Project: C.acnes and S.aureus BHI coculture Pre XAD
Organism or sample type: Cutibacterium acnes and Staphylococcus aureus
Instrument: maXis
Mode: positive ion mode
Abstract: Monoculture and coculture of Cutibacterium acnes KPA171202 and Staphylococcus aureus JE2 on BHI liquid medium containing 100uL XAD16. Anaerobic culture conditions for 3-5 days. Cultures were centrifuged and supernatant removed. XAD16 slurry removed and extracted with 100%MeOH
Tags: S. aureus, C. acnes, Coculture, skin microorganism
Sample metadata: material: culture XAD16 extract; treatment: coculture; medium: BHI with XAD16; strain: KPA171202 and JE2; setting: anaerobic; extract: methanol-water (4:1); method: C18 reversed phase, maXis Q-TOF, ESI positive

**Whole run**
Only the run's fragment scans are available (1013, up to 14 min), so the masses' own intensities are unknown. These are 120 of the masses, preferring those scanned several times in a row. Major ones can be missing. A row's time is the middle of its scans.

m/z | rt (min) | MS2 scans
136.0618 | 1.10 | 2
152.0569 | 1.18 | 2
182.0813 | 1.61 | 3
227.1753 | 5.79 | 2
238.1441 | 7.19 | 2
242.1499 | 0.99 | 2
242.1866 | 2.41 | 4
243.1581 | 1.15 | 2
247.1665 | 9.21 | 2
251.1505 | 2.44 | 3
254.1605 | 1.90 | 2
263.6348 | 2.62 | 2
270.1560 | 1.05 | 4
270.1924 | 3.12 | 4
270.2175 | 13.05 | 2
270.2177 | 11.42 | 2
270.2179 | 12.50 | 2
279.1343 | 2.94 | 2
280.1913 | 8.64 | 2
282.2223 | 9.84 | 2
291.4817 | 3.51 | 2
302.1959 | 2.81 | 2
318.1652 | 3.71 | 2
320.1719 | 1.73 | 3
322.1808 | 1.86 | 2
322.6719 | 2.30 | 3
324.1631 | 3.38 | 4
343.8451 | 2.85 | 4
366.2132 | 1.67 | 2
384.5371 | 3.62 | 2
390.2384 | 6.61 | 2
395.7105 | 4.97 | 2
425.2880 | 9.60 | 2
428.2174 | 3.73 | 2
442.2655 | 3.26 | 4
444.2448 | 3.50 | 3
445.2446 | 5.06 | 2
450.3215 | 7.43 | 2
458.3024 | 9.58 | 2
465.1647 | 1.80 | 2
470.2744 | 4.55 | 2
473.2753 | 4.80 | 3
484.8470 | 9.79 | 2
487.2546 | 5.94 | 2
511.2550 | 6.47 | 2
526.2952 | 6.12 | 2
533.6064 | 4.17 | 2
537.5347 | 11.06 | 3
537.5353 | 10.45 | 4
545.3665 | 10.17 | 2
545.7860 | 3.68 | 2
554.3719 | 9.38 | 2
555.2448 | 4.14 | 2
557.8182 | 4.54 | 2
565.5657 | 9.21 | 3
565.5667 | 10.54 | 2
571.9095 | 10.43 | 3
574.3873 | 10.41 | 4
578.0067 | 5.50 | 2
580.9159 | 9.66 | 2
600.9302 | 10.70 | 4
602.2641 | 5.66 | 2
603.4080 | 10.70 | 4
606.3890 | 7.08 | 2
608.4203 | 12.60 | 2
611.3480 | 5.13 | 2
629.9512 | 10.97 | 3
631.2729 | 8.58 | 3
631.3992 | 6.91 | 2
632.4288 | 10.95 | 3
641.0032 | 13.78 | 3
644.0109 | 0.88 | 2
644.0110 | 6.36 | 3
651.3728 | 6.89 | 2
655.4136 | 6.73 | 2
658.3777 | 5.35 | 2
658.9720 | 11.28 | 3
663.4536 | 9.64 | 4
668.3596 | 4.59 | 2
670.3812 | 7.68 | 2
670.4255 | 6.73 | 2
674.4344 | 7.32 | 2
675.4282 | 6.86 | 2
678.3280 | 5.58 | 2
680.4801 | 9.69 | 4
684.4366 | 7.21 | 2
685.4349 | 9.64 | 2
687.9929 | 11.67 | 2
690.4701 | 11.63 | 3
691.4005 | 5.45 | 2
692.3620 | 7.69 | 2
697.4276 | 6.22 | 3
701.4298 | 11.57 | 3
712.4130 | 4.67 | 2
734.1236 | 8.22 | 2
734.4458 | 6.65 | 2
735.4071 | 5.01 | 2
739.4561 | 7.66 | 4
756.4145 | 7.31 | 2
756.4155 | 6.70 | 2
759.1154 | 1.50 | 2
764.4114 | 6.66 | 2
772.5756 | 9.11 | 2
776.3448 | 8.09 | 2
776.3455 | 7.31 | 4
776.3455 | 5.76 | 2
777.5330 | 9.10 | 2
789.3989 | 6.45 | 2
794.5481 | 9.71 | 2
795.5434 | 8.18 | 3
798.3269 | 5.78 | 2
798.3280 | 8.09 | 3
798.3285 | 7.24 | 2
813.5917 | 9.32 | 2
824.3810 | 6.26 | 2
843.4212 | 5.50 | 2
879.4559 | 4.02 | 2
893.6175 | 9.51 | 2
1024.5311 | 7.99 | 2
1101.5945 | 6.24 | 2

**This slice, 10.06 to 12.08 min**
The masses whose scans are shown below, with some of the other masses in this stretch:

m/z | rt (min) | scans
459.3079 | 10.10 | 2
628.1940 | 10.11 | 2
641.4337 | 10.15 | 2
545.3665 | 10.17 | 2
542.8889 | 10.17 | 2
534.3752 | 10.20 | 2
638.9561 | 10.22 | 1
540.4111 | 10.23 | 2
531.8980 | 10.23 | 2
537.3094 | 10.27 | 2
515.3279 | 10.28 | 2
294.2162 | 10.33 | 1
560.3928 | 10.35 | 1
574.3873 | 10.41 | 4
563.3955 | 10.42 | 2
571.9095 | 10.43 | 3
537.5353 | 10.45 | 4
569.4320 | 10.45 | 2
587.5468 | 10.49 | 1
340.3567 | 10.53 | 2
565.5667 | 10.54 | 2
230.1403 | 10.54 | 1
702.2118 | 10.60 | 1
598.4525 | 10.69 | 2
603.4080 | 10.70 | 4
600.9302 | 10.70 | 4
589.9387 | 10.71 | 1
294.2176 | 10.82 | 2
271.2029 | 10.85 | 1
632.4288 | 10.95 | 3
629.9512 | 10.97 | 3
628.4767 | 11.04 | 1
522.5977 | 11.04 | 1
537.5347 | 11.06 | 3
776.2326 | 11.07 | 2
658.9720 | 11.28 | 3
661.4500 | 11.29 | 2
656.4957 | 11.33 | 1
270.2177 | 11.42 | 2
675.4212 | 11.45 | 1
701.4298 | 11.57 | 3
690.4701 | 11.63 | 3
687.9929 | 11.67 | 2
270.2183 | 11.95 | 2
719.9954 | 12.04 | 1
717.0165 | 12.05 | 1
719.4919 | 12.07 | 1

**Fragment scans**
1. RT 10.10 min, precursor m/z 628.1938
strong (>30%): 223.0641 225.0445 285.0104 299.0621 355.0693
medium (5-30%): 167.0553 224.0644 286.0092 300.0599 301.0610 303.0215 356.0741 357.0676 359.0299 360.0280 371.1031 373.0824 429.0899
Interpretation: Reads as siloxane background ion.

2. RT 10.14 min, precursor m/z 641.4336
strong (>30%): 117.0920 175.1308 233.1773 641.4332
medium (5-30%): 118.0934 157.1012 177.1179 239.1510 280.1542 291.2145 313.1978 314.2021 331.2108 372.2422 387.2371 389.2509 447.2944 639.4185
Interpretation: Fragments with one fitting formula: 157.1012 C12H13+, 117.0920 C6H13O2+.

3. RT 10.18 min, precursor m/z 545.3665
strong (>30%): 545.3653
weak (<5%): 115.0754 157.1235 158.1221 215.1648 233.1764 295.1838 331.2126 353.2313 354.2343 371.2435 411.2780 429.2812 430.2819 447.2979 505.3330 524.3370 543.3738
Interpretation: Tentative composition C27H54NaO9+. Another ion of the same compound would help confirm this.
Peaks:
  545.3653 precursor
  505.3330 C24H50NaO9+ loss of C3H4
  447.2979 C23H43O8+
  429.2812 C21H42NaO7+
  353.2313 C18H34NaO5+
  331.2126 C17H31O6+
  233.1764 C12H25O4+
  215.1648 C12H23O3+
  157.1235 C9H17O2+
  115.0754 C6H11O2+

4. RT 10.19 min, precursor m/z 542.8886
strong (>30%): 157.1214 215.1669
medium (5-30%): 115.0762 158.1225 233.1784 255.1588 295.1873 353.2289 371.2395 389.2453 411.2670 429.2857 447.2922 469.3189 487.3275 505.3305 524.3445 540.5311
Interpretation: Fragments with one fitting formula: 115.0762 C6H11O2+.

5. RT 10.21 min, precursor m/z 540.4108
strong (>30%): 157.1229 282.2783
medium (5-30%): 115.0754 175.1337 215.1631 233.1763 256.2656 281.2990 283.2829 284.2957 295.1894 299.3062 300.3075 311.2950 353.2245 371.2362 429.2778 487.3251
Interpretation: Tentative composition C27H58NO9+.

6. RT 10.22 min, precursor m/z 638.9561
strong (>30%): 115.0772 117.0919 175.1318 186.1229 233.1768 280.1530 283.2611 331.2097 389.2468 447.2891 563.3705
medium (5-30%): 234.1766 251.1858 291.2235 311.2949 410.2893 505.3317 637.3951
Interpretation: Fragments with one fitting formula: 117.0919 C6H13O2+.

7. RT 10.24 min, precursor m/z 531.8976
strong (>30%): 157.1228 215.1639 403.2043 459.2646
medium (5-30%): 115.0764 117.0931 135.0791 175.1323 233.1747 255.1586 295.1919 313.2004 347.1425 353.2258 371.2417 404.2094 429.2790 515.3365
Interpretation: Fragments with one fitting formula: 157.1228 C9H17O2+, 115.0764 C6H11O2+.

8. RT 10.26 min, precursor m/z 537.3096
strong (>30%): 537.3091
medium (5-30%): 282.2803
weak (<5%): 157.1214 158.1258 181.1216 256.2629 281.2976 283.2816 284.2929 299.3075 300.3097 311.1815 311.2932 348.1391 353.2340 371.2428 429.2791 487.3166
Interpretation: Tentative composition C31H47NaO4P+. Another ion of the same compound would help confirm this.

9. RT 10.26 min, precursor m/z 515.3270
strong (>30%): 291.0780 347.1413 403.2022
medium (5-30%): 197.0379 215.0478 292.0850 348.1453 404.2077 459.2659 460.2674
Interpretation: Ion C31H48O4P+, likely [M+H]+ of C31H47O4P; structure open.
Peaks:
  459.2659 C27H40O4P+ loss of C4H8
  403.2022 C23H32O4P+
  347.1413 C19H24O4P+
  291.0780 C15H16O4P+
  215.0478 C9H12O4P+
Possible structures for C31H47O4P [M+H]+ (probability):
  CC(=O)CP(=O)(Oc1ccc(C(C)(C)C)cc1C(C)(C)C)Oc1ccc(C(C)(C)C)cc1C(C)(C)C (in silico): 6%
  CC(C)(C)c1cc2c(c(C(C)(C)C)c1)OP(=O)(O)Oc1c(cc(C(C)(C)C)cc1C(C)(C)C)CCC2: 6%
  something else: 88%

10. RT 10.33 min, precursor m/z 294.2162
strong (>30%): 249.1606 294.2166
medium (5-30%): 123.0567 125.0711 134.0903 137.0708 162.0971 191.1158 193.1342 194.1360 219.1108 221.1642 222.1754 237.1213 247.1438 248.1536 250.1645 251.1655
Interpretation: Tentative composition C16H28N3O2+.
Peaks:
  294.2166 precursor
  249.1606 C14H21N2O2+ loss of C2H7N
  248.1536 C14H20N2O2+•
  221.1642 C13H21N2O+ loss of C3H7NO
  193.1342 C11H17N2O+
  137.0708 C7H9N2O+
  125.0711 C6H9N2O+

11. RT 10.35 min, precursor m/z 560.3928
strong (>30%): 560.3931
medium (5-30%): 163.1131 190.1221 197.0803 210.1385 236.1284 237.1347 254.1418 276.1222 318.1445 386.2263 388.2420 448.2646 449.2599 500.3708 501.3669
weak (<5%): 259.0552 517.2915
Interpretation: Composition C31H55NNaO6+; not identified further. A better scan would help confirm this.

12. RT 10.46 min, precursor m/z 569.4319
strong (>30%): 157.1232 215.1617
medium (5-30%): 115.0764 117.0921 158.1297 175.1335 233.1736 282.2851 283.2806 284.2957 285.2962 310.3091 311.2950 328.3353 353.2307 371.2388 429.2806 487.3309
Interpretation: Fragments with one fitting formula: 157.1232 C9H17O2+, 115.0764 C6H11O2+.

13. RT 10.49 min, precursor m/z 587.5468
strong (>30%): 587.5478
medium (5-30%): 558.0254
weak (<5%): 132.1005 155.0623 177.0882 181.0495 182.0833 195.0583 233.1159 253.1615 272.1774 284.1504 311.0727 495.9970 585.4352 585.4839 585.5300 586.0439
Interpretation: Composition C36H72N2NaO2+; not identified further. Another ion of the same compound would help confirm this.

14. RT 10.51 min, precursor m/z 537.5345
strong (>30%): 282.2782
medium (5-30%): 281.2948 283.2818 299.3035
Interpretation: [M+H]+ of C34H68N2O2; a weak lead is N-[2-(hexadecanoylamino)ethyl]hexadecanamide, CCCCCCCCCCCCCCCC(=O)NCCNC(=O)CCCCCCCCCCCCCCC or something close to it. A better scan would help confirm this.
Peaks:
  282.2782 C18H36NO+
  281.2948 C18H37N2+

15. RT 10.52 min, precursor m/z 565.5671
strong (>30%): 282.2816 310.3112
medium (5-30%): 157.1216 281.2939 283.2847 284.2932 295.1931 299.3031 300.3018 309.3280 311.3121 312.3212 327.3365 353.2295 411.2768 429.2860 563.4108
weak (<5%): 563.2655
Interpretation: Composition C36H73N2O2+; not identified further. A better scan would help confirm this.

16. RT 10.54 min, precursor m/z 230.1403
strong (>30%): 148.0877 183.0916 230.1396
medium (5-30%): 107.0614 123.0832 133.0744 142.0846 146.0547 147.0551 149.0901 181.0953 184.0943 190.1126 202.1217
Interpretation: Tentative composition C12H16N5+. A better scan would help confirm this.

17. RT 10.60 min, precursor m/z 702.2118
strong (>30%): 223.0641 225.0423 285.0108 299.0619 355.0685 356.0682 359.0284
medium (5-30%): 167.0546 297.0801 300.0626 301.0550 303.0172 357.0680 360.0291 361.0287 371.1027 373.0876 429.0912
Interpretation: Reads as siloxane background ion.

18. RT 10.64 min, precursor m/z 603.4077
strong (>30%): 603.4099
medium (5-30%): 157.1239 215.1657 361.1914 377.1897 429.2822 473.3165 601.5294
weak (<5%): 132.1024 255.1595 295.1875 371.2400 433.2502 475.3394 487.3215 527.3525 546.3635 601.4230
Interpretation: Tentative composition C30H60NaO10+. A better scan would help confirm this.

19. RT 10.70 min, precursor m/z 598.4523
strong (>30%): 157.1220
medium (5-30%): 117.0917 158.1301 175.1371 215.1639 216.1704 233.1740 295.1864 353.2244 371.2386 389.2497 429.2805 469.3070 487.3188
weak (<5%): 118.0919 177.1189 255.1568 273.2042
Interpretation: Tentative composition C30H64NO10+.
Peaks:
  233.1740 C12H25O4+
  215.1639 C12H23O3+
  157.1220 C9H17O2+
  117.0917 C6H13O2+

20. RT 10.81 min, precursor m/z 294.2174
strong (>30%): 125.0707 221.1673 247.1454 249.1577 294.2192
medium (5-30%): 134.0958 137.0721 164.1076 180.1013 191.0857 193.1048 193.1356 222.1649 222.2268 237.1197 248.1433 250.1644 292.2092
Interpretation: Tentative composition C16H28N3O2+. A better scan would help confirm this.

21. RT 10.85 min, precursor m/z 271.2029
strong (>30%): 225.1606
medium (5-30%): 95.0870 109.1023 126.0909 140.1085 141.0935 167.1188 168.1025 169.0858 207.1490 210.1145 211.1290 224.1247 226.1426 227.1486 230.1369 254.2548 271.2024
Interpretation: Precursor loses C2H6O to 225.1606. Fragments with one fitting formula: 167.1188 C9H15N2O+. Formula candidates: C14H27N2O3+ 0.13.

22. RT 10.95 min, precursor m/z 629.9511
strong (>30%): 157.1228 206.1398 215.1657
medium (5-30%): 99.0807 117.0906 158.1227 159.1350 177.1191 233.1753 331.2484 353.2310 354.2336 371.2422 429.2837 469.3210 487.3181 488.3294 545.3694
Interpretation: Fragments with one fitting formula: 157.1228 C9H17O2+, 99.0807 C6H11O+.

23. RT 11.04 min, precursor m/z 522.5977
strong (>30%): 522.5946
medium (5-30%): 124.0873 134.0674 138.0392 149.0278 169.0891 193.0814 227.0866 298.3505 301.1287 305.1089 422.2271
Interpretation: Tentative composition C36H76N+. A better scan would help confirm this.

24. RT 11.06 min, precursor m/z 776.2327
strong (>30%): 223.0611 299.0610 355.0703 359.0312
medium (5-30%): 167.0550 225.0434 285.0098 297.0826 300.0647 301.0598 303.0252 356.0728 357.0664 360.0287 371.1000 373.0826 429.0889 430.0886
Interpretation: Reads as siloxane background ion.

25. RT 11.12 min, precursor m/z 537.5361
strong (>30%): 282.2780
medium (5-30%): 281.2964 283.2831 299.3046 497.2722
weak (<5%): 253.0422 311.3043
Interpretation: [M+H]+ of C34H68N2O2; a weak lead is N-[2-(hexadecanoylamino)ethyl]hexadecanamide, CCCCCCCCCCCCCCCC(=O)NCCNC(=O)CCCCCCCCCCCCCCC or something close to it. Class: Fatty Acyls. A better scan would help confirm this.
Peaks:
  299.3046 C18H39N2O+
  282.2780 C18H36NO+
  281.2964 C18H37N2+

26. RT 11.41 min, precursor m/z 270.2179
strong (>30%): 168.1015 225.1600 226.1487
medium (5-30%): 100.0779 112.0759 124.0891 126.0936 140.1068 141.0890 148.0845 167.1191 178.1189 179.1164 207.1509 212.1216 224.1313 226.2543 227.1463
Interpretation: Ion C14H28N3O2+, likely [M+H]+ of C14H27N3O2; structure open. A better scan would help confirm this.
Peaks:
  225.1600 C12H21N2O2+ loss of C2H7N
  168.1015 C9H14NO2+
  140.1068 C8H14NO+
  112.0759 C6H10NO+

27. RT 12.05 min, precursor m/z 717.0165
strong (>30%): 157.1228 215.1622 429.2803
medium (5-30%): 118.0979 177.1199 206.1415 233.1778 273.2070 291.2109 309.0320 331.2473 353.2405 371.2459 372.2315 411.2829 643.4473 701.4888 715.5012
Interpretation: Fragments with one fitting formula: 157.1228 C9H17O2+, 118.0979 C4H12N3O+.

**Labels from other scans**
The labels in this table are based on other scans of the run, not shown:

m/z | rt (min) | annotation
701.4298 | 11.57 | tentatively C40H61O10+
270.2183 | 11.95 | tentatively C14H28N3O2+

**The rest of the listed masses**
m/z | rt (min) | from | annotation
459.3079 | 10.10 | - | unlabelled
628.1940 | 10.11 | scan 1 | probably a siloxane background ion
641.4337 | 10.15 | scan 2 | unlabelled
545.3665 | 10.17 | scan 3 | tentatively C27H54NaO9+
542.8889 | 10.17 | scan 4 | unlabelled
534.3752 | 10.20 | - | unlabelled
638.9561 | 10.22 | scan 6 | unlabelled
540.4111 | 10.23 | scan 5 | tentatively C27H58NO9+
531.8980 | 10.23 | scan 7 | unlabelled
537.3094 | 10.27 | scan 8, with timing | probably [M+Na]+ of the molecule that gives 515.3279 (C31H47O4P)
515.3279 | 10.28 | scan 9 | probably C31H47O4P [M+H]+
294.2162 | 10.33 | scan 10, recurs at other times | tentatively C16H28N3O2+ (perhaps background, or a peak's tail)
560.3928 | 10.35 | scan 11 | probably C31H55NNaO6+
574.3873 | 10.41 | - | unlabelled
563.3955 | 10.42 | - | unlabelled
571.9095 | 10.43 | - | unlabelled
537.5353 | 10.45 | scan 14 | tentatively N-[2-(hexadecanoylamino)ethyl]hexadecanamide or an isomer, C34H68N2O2 [M+H]+, usually a lab contaminant
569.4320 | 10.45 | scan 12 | unlabelled
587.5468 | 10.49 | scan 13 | probably C36H72N2NaO2+
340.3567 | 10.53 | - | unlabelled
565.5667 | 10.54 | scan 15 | probably C36H73N2O2+
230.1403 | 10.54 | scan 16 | tentatively C12H16N5+
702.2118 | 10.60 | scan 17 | probably a siloxane background ion
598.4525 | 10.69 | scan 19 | tentatively C30H64NO10+
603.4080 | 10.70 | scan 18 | tentatively C30H60NaO10+
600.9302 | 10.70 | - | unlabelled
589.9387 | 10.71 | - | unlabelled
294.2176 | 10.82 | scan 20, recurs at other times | tentatively C16H28N3O2+ (perhaps background, or a peak's tail)
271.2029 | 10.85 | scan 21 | unlabelled
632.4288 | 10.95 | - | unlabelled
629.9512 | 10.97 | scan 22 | unlabelled
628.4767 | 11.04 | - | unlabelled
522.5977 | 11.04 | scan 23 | tentatively C36H76N+
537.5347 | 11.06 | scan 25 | tentatively N-[2-(hexadecanoylamino)ethyl]hexadecanamide or an isomer, C34H68N2O2 [M+H]+, usually a lab contaminant
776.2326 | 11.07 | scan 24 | probably a siloxane background ion
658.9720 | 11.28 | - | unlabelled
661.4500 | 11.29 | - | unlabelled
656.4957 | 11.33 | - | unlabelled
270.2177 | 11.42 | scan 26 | probably C14H27N3O2 [M+H]+
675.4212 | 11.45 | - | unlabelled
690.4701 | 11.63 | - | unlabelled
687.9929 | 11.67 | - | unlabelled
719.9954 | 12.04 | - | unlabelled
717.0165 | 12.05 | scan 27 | unlabelled
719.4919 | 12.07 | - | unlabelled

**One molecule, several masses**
- At 10.28 min, 2 masses probably come from one molecule, C31H47O4P: 515.3279 [M+H]+ and 537.3094 [M+Na]+.